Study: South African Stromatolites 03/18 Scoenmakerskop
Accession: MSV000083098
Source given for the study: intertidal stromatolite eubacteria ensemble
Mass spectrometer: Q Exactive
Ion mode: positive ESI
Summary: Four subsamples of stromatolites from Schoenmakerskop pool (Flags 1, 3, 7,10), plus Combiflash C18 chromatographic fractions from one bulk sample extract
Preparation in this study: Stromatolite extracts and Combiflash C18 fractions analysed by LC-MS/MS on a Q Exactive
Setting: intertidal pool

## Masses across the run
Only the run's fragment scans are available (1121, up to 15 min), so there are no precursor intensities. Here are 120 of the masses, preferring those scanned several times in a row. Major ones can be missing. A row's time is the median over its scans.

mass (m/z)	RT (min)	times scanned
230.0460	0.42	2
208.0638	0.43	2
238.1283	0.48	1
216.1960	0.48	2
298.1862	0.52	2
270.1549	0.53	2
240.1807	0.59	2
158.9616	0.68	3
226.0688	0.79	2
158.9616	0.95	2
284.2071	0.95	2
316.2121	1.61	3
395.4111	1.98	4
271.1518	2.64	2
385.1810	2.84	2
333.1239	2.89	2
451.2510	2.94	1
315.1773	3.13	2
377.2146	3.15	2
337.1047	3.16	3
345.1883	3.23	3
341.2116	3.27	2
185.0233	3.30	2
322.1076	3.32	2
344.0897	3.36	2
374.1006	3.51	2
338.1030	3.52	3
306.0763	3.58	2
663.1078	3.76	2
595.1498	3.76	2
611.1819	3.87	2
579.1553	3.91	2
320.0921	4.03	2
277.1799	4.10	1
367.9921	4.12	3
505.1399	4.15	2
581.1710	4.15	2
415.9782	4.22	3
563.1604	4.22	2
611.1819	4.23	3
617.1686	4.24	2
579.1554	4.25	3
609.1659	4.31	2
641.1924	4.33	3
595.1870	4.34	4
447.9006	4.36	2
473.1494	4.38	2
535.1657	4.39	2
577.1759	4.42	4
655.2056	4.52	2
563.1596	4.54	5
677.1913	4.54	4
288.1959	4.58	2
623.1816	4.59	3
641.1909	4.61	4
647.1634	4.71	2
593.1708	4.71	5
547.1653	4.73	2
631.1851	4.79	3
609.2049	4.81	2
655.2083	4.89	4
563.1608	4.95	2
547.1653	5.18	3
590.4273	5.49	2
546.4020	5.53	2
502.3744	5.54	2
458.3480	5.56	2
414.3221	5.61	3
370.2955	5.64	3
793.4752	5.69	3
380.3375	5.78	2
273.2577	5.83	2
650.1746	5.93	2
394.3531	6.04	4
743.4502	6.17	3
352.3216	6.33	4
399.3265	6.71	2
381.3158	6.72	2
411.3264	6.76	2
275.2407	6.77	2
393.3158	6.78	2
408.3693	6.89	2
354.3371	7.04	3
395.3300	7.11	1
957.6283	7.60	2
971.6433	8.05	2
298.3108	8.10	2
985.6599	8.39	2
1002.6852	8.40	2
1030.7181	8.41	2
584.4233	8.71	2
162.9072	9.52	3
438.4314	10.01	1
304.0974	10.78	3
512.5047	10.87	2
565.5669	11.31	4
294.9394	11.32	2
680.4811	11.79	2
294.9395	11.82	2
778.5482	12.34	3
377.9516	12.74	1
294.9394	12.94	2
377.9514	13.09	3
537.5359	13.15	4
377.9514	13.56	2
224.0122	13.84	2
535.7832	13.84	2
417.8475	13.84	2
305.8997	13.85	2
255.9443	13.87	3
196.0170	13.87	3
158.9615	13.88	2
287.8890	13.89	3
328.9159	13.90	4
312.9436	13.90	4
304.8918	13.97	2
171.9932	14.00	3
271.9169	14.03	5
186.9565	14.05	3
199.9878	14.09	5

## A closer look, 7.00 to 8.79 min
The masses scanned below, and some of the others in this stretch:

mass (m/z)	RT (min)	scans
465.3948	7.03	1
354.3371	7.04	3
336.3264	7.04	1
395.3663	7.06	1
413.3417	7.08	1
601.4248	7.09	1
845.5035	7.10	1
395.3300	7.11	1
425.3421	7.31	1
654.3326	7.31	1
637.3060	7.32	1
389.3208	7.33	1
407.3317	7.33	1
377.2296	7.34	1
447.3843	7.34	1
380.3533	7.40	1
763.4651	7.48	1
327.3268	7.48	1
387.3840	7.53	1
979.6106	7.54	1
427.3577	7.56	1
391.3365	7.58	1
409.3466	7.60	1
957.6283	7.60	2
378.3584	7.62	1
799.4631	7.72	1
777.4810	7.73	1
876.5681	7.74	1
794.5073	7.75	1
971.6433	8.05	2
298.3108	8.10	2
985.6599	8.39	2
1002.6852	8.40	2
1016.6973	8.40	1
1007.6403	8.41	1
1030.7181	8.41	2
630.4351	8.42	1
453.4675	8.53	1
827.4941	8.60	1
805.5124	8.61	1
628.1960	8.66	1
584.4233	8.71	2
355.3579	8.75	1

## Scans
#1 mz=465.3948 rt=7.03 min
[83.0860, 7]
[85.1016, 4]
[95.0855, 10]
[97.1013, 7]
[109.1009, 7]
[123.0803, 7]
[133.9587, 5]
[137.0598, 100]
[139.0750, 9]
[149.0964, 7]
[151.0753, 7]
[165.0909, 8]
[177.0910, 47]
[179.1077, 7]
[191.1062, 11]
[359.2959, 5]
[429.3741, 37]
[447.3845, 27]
Ion formula probably C29H53O4+. Confidence 0.79.
Annotated peaks: 447.3845 = C29H51O3+ (loss of H2O) | 429.3741 = C29H49O2+ (loss of 2 H2O) | 191.1062 = C12H15O2+ | 179.1077 = C11H15O2+ | 177.0910 = C11H13O2+ | 165.0909 = C10H13O2+ | 151.0753 = C9H11O2+ | 149.0964 = C10H13O+ | 139.0750 = C8H11O2+ | 137.0598 = C8H9O2+ | 123.0803 = C8H11O+ | 109.1009 = C8H13+ | 97.1013 = C7H13+ | 95.0855 = C7H11+ | 85.1016 = C6H13+ | 83.0860 = C6H11+

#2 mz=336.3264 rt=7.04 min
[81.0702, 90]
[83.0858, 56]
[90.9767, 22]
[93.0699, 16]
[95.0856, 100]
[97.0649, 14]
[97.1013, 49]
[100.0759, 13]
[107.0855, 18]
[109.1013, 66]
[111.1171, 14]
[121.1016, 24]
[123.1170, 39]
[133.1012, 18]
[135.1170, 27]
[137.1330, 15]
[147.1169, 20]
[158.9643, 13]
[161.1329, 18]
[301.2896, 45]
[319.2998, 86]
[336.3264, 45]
Composition C22H42NO+; not identified further. Confidence 0.99.
Annotated peaks: 336.3264 = precursor | 319.2998 = C22H39O+ (loss of NH3) | 301.2896 = C22H37+ (loss of H2O + NH3) | 161.1329 = C12H17+ | 147.1169 = C11H15+ | 137.1330 = C10H17+ | 135.1170 = C10H15+ | 133.1012 = C10H13+ | 123.1170 = C9H15+ | 121.1016 = C9H13+ | 111.1171 = C8H15+ | 109.1013 = C8H13+ | 107.0855 = C8H11+ | 100.0759 = C5H10NO+ | 97.1013 = C7H13+ | 97.0649 = C6H9O+ | 95.0856 = C7H11+ | 93.0699 = C7H9+ | 83.0858 = C6H11+ | 81.0702 = C6H9+

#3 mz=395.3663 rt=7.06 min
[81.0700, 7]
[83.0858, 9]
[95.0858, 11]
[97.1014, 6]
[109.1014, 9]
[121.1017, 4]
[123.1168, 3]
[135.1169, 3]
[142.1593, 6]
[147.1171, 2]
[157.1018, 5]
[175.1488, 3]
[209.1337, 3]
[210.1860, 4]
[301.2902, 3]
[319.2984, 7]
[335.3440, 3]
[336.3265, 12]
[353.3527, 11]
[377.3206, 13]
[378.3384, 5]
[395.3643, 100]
Neutral losses: C2H4O2 to 335.3440. By mass alone: 157.1018 C12H13+, 147.1171 C11H15+, 142.1593 C9H20N+, 135.1169 C10H15+, 123.1168 C9H15+, 121.1017 C9H13+, 109.1014 C8H13+, 97.1014 C7H13+, 95.0858 C7H11+, 83.0858 C6H11+, 81.0700 C6H9+.

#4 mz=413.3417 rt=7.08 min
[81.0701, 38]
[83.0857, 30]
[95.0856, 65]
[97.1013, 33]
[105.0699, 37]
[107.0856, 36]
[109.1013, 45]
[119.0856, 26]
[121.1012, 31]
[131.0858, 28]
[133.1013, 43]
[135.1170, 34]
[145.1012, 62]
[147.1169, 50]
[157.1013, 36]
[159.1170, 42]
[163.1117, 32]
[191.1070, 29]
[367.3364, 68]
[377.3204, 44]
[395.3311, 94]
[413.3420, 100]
Composition C28H45O2+; not identified further. Confidence 1.00.
Annotated peaks: 413.3420 = precursor | 395.3311 = C28H43O+ (loss of H2O) | 377.3204 = C28H41+ (loss of 2 H2O) | 367.3364 = C27H43+ (loss of CH2O2) | 191.1070 = C12H15O2+ | 163.1117 = C11H15O+ | 159.1170 = C12H15+ | 157.1013 = C12H13+ | 147.1169 = C11H15+ | 145.1012 = C11H13+ | 135.1170 = C10H15+ | 133.1013 = C10H13+ | 131.0858 = C10H11+ | 121.1012 = C9H13+ | 119.0856 = C9H11+ | 109.1013 = C8H13+ | 107.0856 = C8H11+ | 105.0699 = C8H9+ | 97.1013 = C7H13+ | 95.0856 = C7H11+ | 83.0857 = C6H11+ | 81.0701 = C6H9+
Structure candidates for C28H44O2 [M+H]+, most likely first: 1alpha-hydroxyvitamin D2, C=C1C(=CC=C2CCCC3(C)C2CCC3C(C)C=CC(C)C(C)C)CC(O)CC1O (6%) | 3beta-hydroxyergosta-8,24(28)-dien-7-one, C=C(CCC(C)C1CCC2C3=C(CCC21C)C1(C)CCC(O)CC1CC3=O)C(C)C (5%) | other (89%)

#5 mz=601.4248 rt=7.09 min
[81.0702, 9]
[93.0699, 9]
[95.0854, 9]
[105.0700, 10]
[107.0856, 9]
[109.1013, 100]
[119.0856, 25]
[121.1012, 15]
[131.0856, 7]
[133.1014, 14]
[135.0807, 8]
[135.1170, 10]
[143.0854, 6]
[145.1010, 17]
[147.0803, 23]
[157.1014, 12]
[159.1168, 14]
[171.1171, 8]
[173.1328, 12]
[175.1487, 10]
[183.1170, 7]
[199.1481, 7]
Composition C40H57O4+; not identified further. Confidence 1.00.
Annotated peaks: 199.1481 = C15H19+ | 183.1170 = C14H15+ | 175.1487 = C13H19+ | 173.1328 = C13H17+ | 171.1171 = C13H15+ | 159.1168 = C12H15+ | 157.1014 = C12H13+ | 147.0803 = C10H11O+ | 145.1010 = C11H13+ | 143.0854 = C11H11+ | 135.1170 = C10H15+ | 135.0807 = C9H11O+ | 133.1014 = C10H13+ | 131.0856 = C10H11+ | 121.1012 = C9H13+ | 119.0856 = C9H11+ | 109.1013 = C8H13+ | 107.0856 = C8H11+ | 105.0700 = C8H9+ | 95.0854 = C7H11+ | 93.0699 = C7H9+ | 81.0702 = C6H9+

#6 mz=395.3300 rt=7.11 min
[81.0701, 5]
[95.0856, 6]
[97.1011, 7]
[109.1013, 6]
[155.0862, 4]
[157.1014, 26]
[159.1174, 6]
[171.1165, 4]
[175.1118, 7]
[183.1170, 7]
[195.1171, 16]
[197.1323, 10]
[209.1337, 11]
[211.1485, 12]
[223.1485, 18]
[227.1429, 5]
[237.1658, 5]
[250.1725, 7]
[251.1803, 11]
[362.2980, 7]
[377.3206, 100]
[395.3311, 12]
Composition C28H43O+; not identified further. Confidence 0.99.
Annotated peaks: 395.3311 = precursor | 377.3206 = C28H41+ (loss of H2O) | 251.1803 = C19H23+ | 227.1429 = C16H19O+ | 223.1485 = C17H19+ | 211.1485 = C16H19+ | 209.1337 = C16H17+ | 197.1323 = C15H17+ | 195.1171 = C15H15+ | 183.1170 = C14H15+ | 175.1118 = C12H15O+ | 171.1165 = C13H15+ | 159.1174 = C12H15+ | 157.1014 = C12H13+ | 155.0862 = C12H11+ | 109.1013 = C8H13+ | 97.1011 = C7H13+ | 95.0856 = C7H11+ | 81.0701 = C6H9+

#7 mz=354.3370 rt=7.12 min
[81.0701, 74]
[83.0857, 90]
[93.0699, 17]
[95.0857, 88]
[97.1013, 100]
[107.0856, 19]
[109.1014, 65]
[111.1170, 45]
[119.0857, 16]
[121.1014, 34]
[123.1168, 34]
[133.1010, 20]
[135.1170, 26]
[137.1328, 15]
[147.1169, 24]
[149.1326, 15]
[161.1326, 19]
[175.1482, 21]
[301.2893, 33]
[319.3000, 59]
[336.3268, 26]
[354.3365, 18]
Composition C22H44NO2+; not identified further. Confidence 0.96.
Annotated peaks: 354.3365 = precursor | 336.3268 = C22H42NO+ (loss of H2O) | 319.3000 = C22H39O+ (loss of H2O + NH3) | 301.2893 = C22H37+ (loss of 2 H2O + NH3) | 175.1482 = C13H19+ | 161.1326 = C12H17+ | 149.1326 = C11H17+ | 147.1169 = C11H15+ | 137.1328 = C10H17+ | 135.1170 = C10H15+ | 133.1010 = C10H13+ | 123.1168 = C9H15+ | 121.1014 = C9H13+ | 119.0857 = C9H11+ | 111.1170 = C8H15+ | 109.1014 = C8H13+ | 107.0856 = C8H11+ | 97.1013 = C7H13+ | 95.0857 = C7H11+ | 93.0699 = C7H9+ | 83.0857 = C6H11+ | 81.0701 = C6H9+

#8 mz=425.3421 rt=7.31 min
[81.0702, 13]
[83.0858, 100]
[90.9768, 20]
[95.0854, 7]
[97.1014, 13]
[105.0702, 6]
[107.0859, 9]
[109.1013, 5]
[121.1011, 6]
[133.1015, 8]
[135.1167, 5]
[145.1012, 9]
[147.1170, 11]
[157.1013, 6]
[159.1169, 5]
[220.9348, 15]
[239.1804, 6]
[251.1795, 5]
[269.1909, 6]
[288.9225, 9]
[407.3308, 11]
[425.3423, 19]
Composition C29H45O2+; not identified further. Confidence 0.99.
Annotated peaks: 425.3423 = precursor | 407.3308 = C29H43O+ (loss of H2O) | 269.1909 = C19H25O+ | 251.1795 = C19H23+ | 239.1804 = C18H23+ | 159.1169 = C12H15+ | 157.1013 = C12H13+ | 147.1170 = C11H15+ | 145.1012 = C11H13+ | 135.1167 = C10H15+ | 133.1015 = C10H13+ | 121.1011 = C9H13+ | 109.1013 = C8H13+ | 107.0859 = C8H11+ | 105.0702 = C8H9+ | 97.1014 = C7H13+ | 95.0854 = C7H11+ | 83.0858 = C6H11+ | 81.0702 = C6H9+

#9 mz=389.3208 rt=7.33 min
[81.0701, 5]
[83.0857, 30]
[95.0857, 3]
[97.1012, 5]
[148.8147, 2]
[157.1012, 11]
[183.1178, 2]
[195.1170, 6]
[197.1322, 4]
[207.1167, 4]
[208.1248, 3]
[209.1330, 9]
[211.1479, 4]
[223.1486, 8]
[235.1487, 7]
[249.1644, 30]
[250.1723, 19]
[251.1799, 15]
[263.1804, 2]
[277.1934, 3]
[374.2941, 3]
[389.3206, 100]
Ion formula probably C29H41+. Confidence 0.78.
Annotated peaks: 389.3206 = precursor | 263.1804 = C20H23+ | 251.1799 = C19H23+ | 250.1723 = C19H22+• | 249.1644 = C19H21+ | 235.1487 = C18H19+ | 223.1486 = C17H19+ | 211.1479 = C16H19+ | 209.1330 = C16H17+ | 208.1248 = C16H16+• | 207.1167 = C16H15+ | 197.1322 = C15H17+ | 195.1170 = C15H15+ | 183.1178 = C14H15+ | 157.1012 = C12H13+ | 97.1012 = C7H13+ | 95.0857 = C7H11+ | 83.0857 = C6H11+ | 81.0701 = C6H9+

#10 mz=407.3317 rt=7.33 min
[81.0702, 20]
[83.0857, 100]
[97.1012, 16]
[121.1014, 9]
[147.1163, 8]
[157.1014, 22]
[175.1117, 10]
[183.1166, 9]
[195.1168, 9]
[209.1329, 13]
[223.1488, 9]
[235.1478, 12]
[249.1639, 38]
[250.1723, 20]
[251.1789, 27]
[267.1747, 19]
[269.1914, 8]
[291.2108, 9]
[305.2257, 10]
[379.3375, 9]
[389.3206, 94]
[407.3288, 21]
Composition C29H43O+; not identified further. Confidence 1.00. Likely class: Steroids and steroid derivatives.
Annotated peaks: 407.3288 = precursor | 389.3206 = C29H41+ (loss of H2O) | 379.3375 = C28H43+ (loss of CO) | 305.2257 = C23H29+ | 291.2108 = C22H27+ | 267.1747 = C19H23O+ | 251.1789 = C19H23+ | 250.1723 = C19H22+• | 249.1639 = C19H21+ | 235.1478 = C18H19+ | 223.1488 = C17H19+ | 209.1329 = C16H17+ | 195.1168 = C15H15+ | 183.1166 = C14H15+ | 175.1117 = C12H15O+ | 157.1014 = C12H13+ | 147.1163 = C11H15+ | 121.1014 = C9H13+ | 97.1012 = C7H13+ | 83.0857 = C6H11+ | 81.0702 = C6H9+

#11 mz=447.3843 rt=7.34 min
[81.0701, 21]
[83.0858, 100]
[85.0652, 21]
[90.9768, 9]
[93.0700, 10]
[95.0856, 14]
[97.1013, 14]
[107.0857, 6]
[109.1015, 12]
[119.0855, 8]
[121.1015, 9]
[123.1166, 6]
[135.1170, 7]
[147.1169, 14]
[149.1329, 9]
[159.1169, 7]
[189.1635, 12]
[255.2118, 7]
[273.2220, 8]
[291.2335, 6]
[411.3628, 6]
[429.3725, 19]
Composition C29H51O3+; not identified further. Confidence 1.00.
Annotated peaks: 429.3725 = C29H49O2+ (loss of H2O) | 411.3628 = C29H47O+ (loss of 2 H2O) | 273.2220 = C19H29O+ | 189.1635 = C14H21+ | 159.1169 = C12H15+ | 149.1329 = C11H17+ | 147.1169 = C11H15+ | 135.1170 = C10H15+ | 123.1166 = C9H15+ | 121.1015 = C9H13+ | 119.0855 = C9H11+ | 109.1015 = C8H13+ | 107.0857 = C8H11+ | 97.1013 = C7H13+ | 95.0856 = C7H11+ | 93.0700 = C7H9+ | 85.0652 = C5H9O+ | 83.0858 = C6H11+ | 81.0701 = C6H9+

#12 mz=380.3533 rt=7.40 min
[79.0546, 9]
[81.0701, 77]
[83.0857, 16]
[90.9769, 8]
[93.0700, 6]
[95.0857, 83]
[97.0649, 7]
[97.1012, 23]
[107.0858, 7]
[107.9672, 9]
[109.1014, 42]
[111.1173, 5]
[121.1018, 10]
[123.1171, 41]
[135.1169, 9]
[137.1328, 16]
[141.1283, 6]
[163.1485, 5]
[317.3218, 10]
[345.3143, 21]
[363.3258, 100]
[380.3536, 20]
C24H46NO2+; most likely C24H42O2 as [M+NH4]+. No structure assigned. Confidence 0.85.
Annotated peaks: 380.3536 = precursor | 363.3258 = C24H43O2+ (loss of NH3) | 345.3143 = C24H41O+ (loss of H2O + NH3) | 317.3218 = C23H41+ (loss of CH5NO2) | 163.1485 = C12H19+ | 141.1283 = C9H17O+ | 137.1328 = C10H17+ | 135.1169 = C10H15+ | 123.1171 = C9H15+ | 121.1018 = C9H13+ | 111.1173 = C8H15+ | 109.1014 = C8H13+ | 107.0858 = C8H11+ | 97.1012 = C7H13+ | 97.0649 = C6H9O+ | 95.0857 = C7H11+ | 93.0700 = C7H9+ | 83.0857 = C6H11+ | 81.0701 = C6H9+ | 79.0546 = C6H7+

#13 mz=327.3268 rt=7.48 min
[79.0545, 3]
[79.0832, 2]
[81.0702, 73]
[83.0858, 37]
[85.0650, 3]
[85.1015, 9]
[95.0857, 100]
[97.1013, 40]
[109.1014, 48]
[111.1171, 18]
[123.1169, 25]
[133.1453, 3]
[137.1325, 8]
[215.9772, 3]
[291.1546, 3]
C21H43O2+; most likely C21H42O2 as [M+H]+. No structure assigned. Confidence 0.86.
Annotated peaks: 137.1325 = C10H17+ | 123.1169 = C9H15+ | 111.1171 = C8H15+ | 109.1014 = C8H13+ | 97.1013 = C7H13+ | 95.0857 = C7H11+ | 85.1015 = C6H13+ | 83.0858 = C6H11+ | 81.0702 = C6H9+
Structure candidates for C21H42O2 [M+H]+, most likely first: henicos-12-ene-1,2-diol, CCCCCCCCC=CCCCCCCCCCC(O)CO (7%) | 10-hydroxyhenicosan-2-one, CCCCCCCCCCCC(O)CCCCCCCC(C)=O (3%) | other (90%)

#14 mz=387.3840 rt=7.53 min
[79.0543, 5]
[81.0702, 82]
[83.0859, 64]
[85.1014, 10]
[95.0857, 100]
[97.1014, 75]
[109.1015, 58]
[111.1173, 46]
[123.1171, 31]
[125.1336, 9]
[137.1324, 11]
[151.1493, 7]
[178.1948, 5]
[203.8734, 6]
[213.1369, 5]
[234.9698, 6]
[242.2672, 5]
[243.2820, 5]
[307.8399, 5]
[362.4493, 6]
C24H51O3+; most likely C24H50O3 as [M+H]+. No structure assigned. Confidence 0.98.
Annotated peaks: 151.1493 = C11H19+ | 137.1324 = C10H17+ | 125.1336 = C9H17+ | 123.1171 = C9H15+ | 111.1173 = C8H15+ | 109.1015 = C8H13+ | 97.1014 = C7H13+ | 95.0857 = C7H11+ | 85.1014 = C6H13+ | 83.0859 = C6H11+ | 81.0702 = C6H9+ | 79.0543 = C6H7+

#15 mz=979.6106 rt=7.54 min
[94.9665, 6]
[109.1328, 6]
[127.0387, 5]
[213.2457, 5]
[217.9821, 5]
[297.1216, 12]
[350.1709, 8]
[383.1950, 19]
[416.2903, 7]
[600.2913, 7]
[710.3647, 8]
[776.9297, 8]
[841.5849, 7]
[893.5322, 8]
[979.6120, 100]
C51H84N6NaO11+; most likely C51H84N6O11 as [M+Na]+. No structure assigned. Confidence 0.80. Likely class: Peptidomimetics. Another ion of the same compound would help confirm this.
Annotated peaks: 979.6120 = precursor | 350.1709 = C17H24N3O5+ | 297.1216 = C15H18N2NaO3+ | 127.0387 = C6H7O3+

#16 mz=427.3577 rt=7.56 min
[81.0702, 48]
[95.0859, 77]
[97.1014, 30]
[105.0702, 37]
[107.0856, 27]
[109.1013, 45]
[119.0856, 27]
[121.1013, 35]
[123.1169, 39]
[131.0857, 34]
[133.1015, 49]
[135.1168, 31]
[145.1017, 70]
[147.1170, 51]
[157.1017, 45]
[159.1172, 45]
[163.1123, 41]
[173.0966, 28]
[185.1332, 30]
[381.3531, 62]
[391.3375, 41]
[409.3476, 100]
Composition C29H47O2+; not identified further. Confidence 0.99.
Annotated peaks: 409.3476 = C29H45O+ (loss of H2O) | 391.3375 = C29H43+ (loss of 2 H2O) | 381.3531 = C28H45+ (loss of CH2O2) | 185.1332 = C14H17+ | 173.0966 = C12H13O+ | 163.1123 = C11H15O+ | 159.1172 = C12H15+ | 157.1017 = C12H13+ | 147.1170 = C11H15+ | 145.1017 = C11H13+ | 135.1168 = C10H15+ | 133.1015 = C10H13+ | 131.0857 = C10H11+ | 123.1169 = C9H15+ | 121.1013 = C9H13+ | 119.0856 = C9H11+ | 109.1013 = C8H13+ | 107.0856 = C8H11+ | 105.0702 = C8H9+ | 97.1014 = C7H13+ | 95.0859 = C7H11+ | 81.0702 = C6H9+

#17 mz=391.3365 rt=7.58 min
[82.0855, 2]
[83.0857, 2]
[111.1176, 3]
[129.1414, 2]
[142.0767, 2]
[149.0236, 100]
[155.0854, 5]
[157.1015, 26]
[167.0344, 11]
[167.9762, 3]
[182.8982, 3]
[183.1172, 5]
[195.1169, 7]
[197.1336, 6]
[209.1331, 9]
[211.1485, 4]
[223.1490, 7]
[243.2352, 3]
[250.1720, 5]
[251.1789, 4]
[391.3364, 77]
Composition C29H43+; not identified further. Another ion of the same compound would help confirm this. Some main peaks are unassigned, so the spectrum may be mixed.

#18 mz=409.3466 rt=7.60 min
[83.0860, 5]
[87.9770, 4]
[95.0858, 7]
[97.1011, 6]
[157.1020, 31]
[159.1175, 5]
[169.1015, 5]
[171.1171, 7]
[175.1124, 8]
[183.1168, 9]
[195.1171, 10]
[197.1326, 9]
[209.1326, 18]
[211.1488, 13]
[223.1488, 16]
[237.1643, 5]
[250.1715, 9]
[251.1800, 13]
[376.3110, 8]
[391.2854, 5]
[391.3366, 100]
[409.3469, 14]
Composition C29H45O+; not identified further. Confidence 1.00. Likely class: Steroids and steroid derivatives.
Annotated peaks: 409.3469 = precursor | 391.3366 = C29H43+ (loss of H2O) | 251.1800 = C19H23+ | 237.1643 = C18H21+ | 223.1488 = C17H19+ | 211.1488 = C16H19+ | 209.1326 = C16H17+ | 197.1326 = C15H17+ | 195.1171 = C15H15+ | 183.1168 = C14H15+ | 175.1124 = C12H15O+ | 171.1171 = C13H15+ | 169.1015 = C13H13+ | 159.1175 = C12H15+ | 157.1020 = C12H13+ | 97.1011 = C7H13+ | 95.0858 = C7H11+ | 83.0860 = C6H11+

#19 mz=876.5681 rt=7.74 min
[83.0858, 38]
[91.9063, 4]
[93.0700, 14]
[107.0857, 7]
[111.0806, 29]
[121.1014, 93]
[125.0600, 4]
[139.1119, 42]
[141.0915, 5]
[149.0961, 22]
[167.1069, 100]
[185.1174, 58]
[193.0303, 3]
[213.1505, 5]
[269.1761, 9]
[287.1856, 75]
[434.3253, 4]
Ion formula probably C45H82NO15+. Confidence 0.82.
Annotated peaks: 287.1856 = C15H27O5+ | 185.1174 = C10H17O3+ | 167.1069 = C10H15O2+ | 149.0961 = C10H13O+ | 141.0915 = C8H13O2+ | 139.1119 = C9H15O+ | 125.0600 = C7H9O2+ | 121.1014 = C9H13+ | 111.0806 = C7H11O+ | 107.0857 = C8H11+ | 93.0700 = C7H9+ | 83.0858 = C6H11+

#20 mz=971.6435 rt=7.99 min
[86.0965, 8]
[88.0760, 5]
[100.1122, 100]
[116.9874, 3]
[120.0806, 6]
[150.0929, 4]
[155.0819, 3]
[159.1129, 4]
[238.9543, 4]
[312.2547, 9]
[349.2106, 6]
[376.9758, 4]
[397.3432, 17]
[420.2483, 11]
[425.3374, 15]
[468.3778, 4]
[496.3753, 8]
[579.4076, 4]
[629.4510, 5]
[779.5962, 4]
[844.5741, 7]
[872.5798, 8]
By mass alone: 120.0806 C8H10N+, 100.1122 C6H14N+, 88.0760 C4H10NO+, 86.0965 C5H12N+.

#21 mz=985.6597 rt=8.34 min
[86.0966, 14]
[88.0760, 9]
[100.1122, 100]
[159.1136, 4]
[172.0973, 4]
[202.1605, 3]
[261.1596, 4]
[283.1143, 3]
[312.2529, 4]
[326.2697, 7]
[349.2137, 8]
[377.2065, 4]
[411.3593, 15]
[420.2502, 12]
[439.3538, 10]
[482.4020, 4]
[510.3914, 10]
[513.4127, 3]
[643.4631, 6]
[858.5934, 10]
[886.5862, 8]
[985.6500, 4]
[M+H]+ of C53H88N6O11; a weak lead is CCCCCCCCCCC1OC(=O)C(CC(C)C)N(C)C(=O)C(C(C)C)NC(=O)C(Cc2ccccc2)NC(=O)C(C(C)CC)OC(=O)C(C(C)OC)NC(=O)C(C)NC(=O)C(CC(C)C)NC1=O or something close to it. Confidence 0.51.
Annotated peaks: 985.6500 = precursor | 858.5934 = C47H80N5O9+ | 510.3914 = C28H52N3O5+ | 420.2502 = C22H34N3O5+ | 411.3593 = C24H47N2O3+ | 377.2065 = C20H29N2O5+ | 326.2697 = C19H36NO3+ | 312.2529 = C18H34NO3+ | 100.1122 = C6H14N+ | 88.0760 = C4H10NO+ | 86.0966 = C5H12N+
Structure candidates for C53H88N6O11 [M+H]+, most likely first: CCCCCCCCCCC1OC(=O)C(CC(C)C)N(C)C(=O)C(C(C)C)NC(=O)C(Cc2ccccc2)NC(=O)C(C(C)CC)OC(=O)C(C(C)OC)NC(=O)C(C)NC(=O)C(CC(C)C)NC1=O (16%) | other (84%)

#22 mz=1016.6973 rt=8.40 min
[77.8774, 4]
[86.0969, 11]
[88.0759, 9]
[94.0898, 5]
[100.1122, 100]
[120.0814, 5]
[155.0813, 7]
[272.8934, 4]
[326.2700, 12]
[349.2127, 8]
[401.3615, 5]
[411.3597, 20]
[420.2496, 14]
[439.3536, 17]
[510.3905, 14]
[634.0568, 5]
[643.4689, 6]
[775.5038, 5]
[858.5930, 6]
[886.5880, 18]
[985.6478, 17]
By mass alone: 155.0813 C7H11N2O2+, 100.1122 C6H14N+, 88.0759 C4H10NO+, 86.0969 C5H12N+.

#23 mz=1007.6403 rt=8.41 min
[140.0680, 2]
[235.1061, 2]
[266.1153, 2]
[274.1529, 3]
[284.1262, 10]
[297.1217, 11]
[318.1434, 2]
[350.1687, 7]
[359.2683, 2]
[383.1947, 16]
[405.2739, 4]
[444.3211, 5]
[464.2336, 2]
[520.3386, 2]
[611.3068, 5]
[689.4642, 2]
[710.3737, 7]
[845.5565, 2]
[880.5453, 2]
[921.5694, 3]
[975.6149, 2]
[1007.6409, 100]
Elutes with scan 21, and together they fit one molecule, C53H88N6O11, as [M+H]+ there and [M+Na]+ here. So this ion is probably C53H88N6NaO11+.
Annotated peaks: 1007.6409 = precursor | 975.6149 = C52H84N6NaO10+ (loss of CH4O) | 710.3737 = C35H53N5NaO9+ | 318.1434 = C14H21N3NaO4+ | 297.1217 = C15H18N2NaO3+ | 284.1262 = C15H19NNaO3+ | 274.1529 = C13H21N3NaO2+ | 266.1153 = C15H17NNaO2+ | 235.1061 = C10H16N2NaO3+ | 140.0680 = C5H11NNaO2+

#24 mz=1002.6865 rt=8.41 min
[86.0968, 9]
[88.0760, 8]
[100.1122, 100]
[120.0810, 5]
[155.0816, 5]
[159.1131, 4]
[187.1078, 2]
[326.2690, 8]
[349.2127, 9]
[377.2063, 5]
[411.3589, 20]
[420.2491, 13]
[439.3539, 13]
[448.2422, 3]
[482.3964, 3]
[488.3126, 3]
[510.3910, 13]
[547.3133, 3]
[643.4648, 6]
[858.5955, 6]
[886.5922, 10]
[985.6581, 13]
Appears at about the same time as scan 21, and the two masses fit one molecule, C53H88N6O11, as [M+H]+ there and [M+NH4]+ here. So this ion is probably C53H92N7O11+.
Annotated peaks: 985.6581 = C53H89N6O11+ (loss of NH3) | 886.5922 = C48H80N5O10+ | 858.5955 = C47H80N5O9+ | 643.4648 = C33H63N4O8+ | 420.2491 = C22H34N3O5+ | 411.3589 = C24H47N2O3+ | 326.2690 = C19H36NO3+ | 155.0816 = C7H11N2O2+ | 120.0810 = C8H10N+ | 100.1122 = C6H14N+ | 88.0760 = C4H10NO+ | 86.0968 = C5H12N+

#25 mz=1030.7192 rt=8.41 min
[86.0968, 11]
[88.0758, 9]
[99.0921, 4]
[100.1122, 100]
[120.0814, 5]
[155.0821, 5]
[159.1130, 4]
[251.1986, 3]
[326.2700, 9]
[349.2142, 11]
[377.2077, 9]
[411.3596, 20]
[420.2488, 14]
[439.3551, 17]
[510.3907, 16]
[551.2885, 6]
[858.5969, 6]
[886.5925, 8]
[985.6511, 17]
By mass alone: 100.1122 C6H14N+, 88.0758 C4H10NO+, 86.0968 C5H12N+.

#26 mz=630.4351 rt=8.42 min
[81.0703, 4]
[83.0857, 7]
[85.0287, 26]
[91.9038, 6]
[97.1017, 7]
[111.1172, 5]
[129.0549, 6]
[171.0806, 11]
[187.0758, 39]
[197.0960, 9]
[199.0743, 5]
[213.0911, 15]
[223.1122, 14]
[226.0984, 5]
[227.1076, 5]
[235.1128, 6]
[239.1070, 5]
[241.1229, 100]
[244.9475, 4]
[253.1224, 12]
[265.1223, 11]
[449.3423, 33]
Ranked ion formulas (unconfirmed): C37H60NO7+, score 0.19. By mass alone: 129.0549 C6H9O3+, 97.1017 C7H13+, 85.0287 C4H5O2+, 83.0857 C6H11+.

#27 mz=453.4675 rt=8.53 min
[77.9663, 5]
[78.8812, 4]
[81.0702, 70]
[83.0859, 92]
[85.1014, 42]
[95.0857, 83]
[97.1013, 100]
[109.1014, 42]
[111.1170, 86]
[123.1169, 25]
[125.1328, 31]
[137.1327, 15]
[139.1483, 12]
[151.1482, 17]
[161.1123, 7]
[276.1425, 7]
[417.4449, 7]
Ion formula probably C30H61O2+. Confidence 0.83.
Annotated peaks: 417.4449 = C30H57+ (loss of 2 H2O) | 151.1482 = C11H19+ | 139.1483 = C10H19+ | 137.1327 = C10H17+ | 125.1328 = C9H17+ | 123.1169 = C9H15+ | 111.1170 = C8H15+ | 109.1014 = C8H13+ | 97.1013 = C7H13+ | 95.0857 = C7H11+ | 85.1014 = C6H13+ | 83.0859 = C6H11+ | 81.0702 = C6H9+
Structure candidates for C30H60O2 [M+H]+, most likely first: triacont-15-ene-1,30-diol, OCCCCCCCCCCCCCCC=CCCCCCCCCCCCCCCO (5%) | 23-hydroxytriacontan-6-one, CCCCCCCC(O)CCCCCCCCCCCCCCCCC(=O)CCCCC (3%) | 23-hydroxytriacontan-2-one, CCCCCCCC(O)CCCCCCCCCCCCCCCCCCCCC(C)=O (3%) | other (89%)

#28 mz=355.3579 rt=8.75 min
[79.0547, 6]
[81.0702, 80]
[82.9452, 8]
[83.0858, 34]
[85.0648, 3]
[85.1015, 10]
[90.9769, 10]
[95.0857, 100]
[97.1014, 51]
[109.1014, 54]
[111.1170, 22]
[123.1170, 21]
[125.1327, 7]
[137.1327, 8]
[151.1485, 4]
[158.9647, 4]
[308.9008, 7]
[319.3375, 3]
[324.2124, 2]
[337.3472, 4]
C23H47O2+; most likely C23H46O2 as [M+H]+. No structure assigned. Confidence 0.84.
Annotated peaks: 337.3472 = C23H45O+ (loss of H2O) | 151.1485 = C11H19+ | 137.1327 = C10H17+ | 125.1327 = C9H17+ | 123.1170 = C9H15+ | 111.1170 = C8H15+ | 109.1014 = C8H13+ | 97.1014 = C7H13+ | 95.0857 = C7H11+ | 85.1015 = C6H13+ | 83.0858 = C6H11+ | 81.0702 = C6H9+ | 79.0547 = C6H7+

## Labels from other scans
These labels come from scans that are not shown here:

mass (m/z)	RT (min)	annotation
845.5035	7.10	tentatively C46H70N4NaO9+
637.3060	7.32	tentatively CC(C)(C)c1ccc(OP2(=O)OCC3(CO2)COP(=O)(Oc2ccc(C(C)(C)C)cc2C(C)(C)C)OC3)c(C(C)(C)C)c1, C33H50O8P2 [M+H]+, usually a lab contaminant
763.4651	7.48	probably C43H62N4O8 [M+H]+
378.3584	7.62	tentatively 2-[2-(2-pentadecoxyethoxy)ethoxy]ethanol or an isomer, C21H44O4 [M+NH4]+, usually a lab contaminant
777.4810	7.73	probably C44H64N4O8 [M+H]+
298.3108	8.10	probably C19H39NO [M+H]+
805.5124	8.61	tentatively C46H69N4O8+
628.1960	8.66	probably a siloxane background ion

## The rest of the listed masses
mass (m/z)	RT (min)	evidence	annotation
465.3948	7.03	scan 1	tentatively C29H53O4+
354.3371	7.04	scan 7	C22H44NO2+
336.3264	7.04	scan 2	C22H42NO+
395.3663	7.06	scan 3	not assigned
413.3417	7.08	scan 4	C28H45O2+
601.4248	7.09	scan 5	C40H57O4+
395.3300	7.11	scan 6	C28H43O+
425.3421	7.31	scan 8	C29H45O2+
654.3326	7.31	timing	probably [M+NH4]+ of the molecule that gives 637.3060 (C33H50O8P2), usually a lab contaminant
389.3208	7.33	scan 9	tentatively C29H41+
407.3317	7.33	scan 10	C29H43O+
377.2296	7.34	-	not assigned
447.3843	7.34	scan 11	C29H51O3+
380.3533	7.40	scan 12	probably C24H42O2 [M+NH4]+
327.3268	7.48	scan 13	probably C21H42O2 [M+H]+
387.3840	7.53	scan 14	probably C24H50O3 [M+H]+
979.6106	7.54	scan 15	probably C51H84N6O11 [M+Na]+
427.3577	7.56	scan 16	C29H47O2+
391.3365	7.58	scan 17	probably C29H43+ (the spectrum may be mixed)
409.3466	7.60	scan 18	C29H45O+
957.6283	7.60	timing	probably [M+H]+ of the molecule that gives 979.6106 (C51H84N6O11)
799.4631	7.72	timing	probably [M+Na]+ of the molecule that gives 777.4810 (C44H64N4O8)
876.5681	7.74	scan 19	tentatively C45H82NO15+
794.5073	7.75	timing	probably [M+NH4]+ of the molecule that gives 777.4810 (C44H64N4O8)
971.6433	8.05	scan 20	not assigned
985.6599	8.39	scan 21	tentatively CCCCCCCCCCC1OC(=O)C(CC(C)C)N(C)C(=O)C(C(C)C)NC(=O)C(Cc2ccccc2)NC(=O)C(C(C)CC)OC(=O)C(C(C)OC)NC(=O)C(C)NC(=O)C(CC(C)C)NC1=O or an isomer, C53H88N6O11 [M+H]+
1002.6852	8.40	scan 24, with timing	probably [M+NH4]+ of the molecule that gives 985.6599 (C53H88N6O11)
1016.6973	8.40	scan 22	not assigned
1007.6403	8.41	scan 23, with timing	probably [M+Na]+ of the molecule that gives 985.6599 (C53H88N6O11)
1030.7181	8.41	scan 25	not assigned
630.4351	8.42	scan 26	not assigned
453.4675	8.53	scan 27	tentatively C30H61O2+
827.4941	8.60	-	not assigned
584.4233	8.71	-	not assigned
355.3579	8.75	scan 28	probably C23H46O2 [M+H]+

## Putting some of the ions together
- At 7.32 min, 2 masses probably come from one molecule, tentatively CC(C)(C)c1ccc(OP2(=O)OCC3(CO2)COP(=O)(Oc2ccc(C(C)(C)C)cc2C(C)(C)C)OC3)c(C(C)(C)C)c1 (C33H50O8P2), usually a lab contaminant: 637.3060 [M+H]+ and 654.3326 [M+NH4]+.
- At 7.54 min, 2 masses probably come from one molecule, C51H84N6O11: 979.6106 [M+Na]+ and 957.6283 [M+H]+.
- At 7.73 min, 3 masses probably come from one molecule, C44H64N4O8: 777.4810 [M+H]+, 799.4631 [M+Na]+ and 794.5073 [M+NH4]+.
- At 8.39 min, 3 masses probably come from one molecule, tentatively CCCCCCCCCCC1OC(=O)C(CC(C)C)N(C)C(=O)C(C(C)C)NC(=O)C(Cc2ccccc2)NC(=O)C(C(C)CC)OC(=O)C(C(C)OC)NC(=O)C(C)NC(=O)C(CC(C)C)NC1=O or an isomer (C53H88N6O11): 985.6599 [M+H]+, 1007.6403 [M+Na]+ and 1002.6852 [M+NH4]+.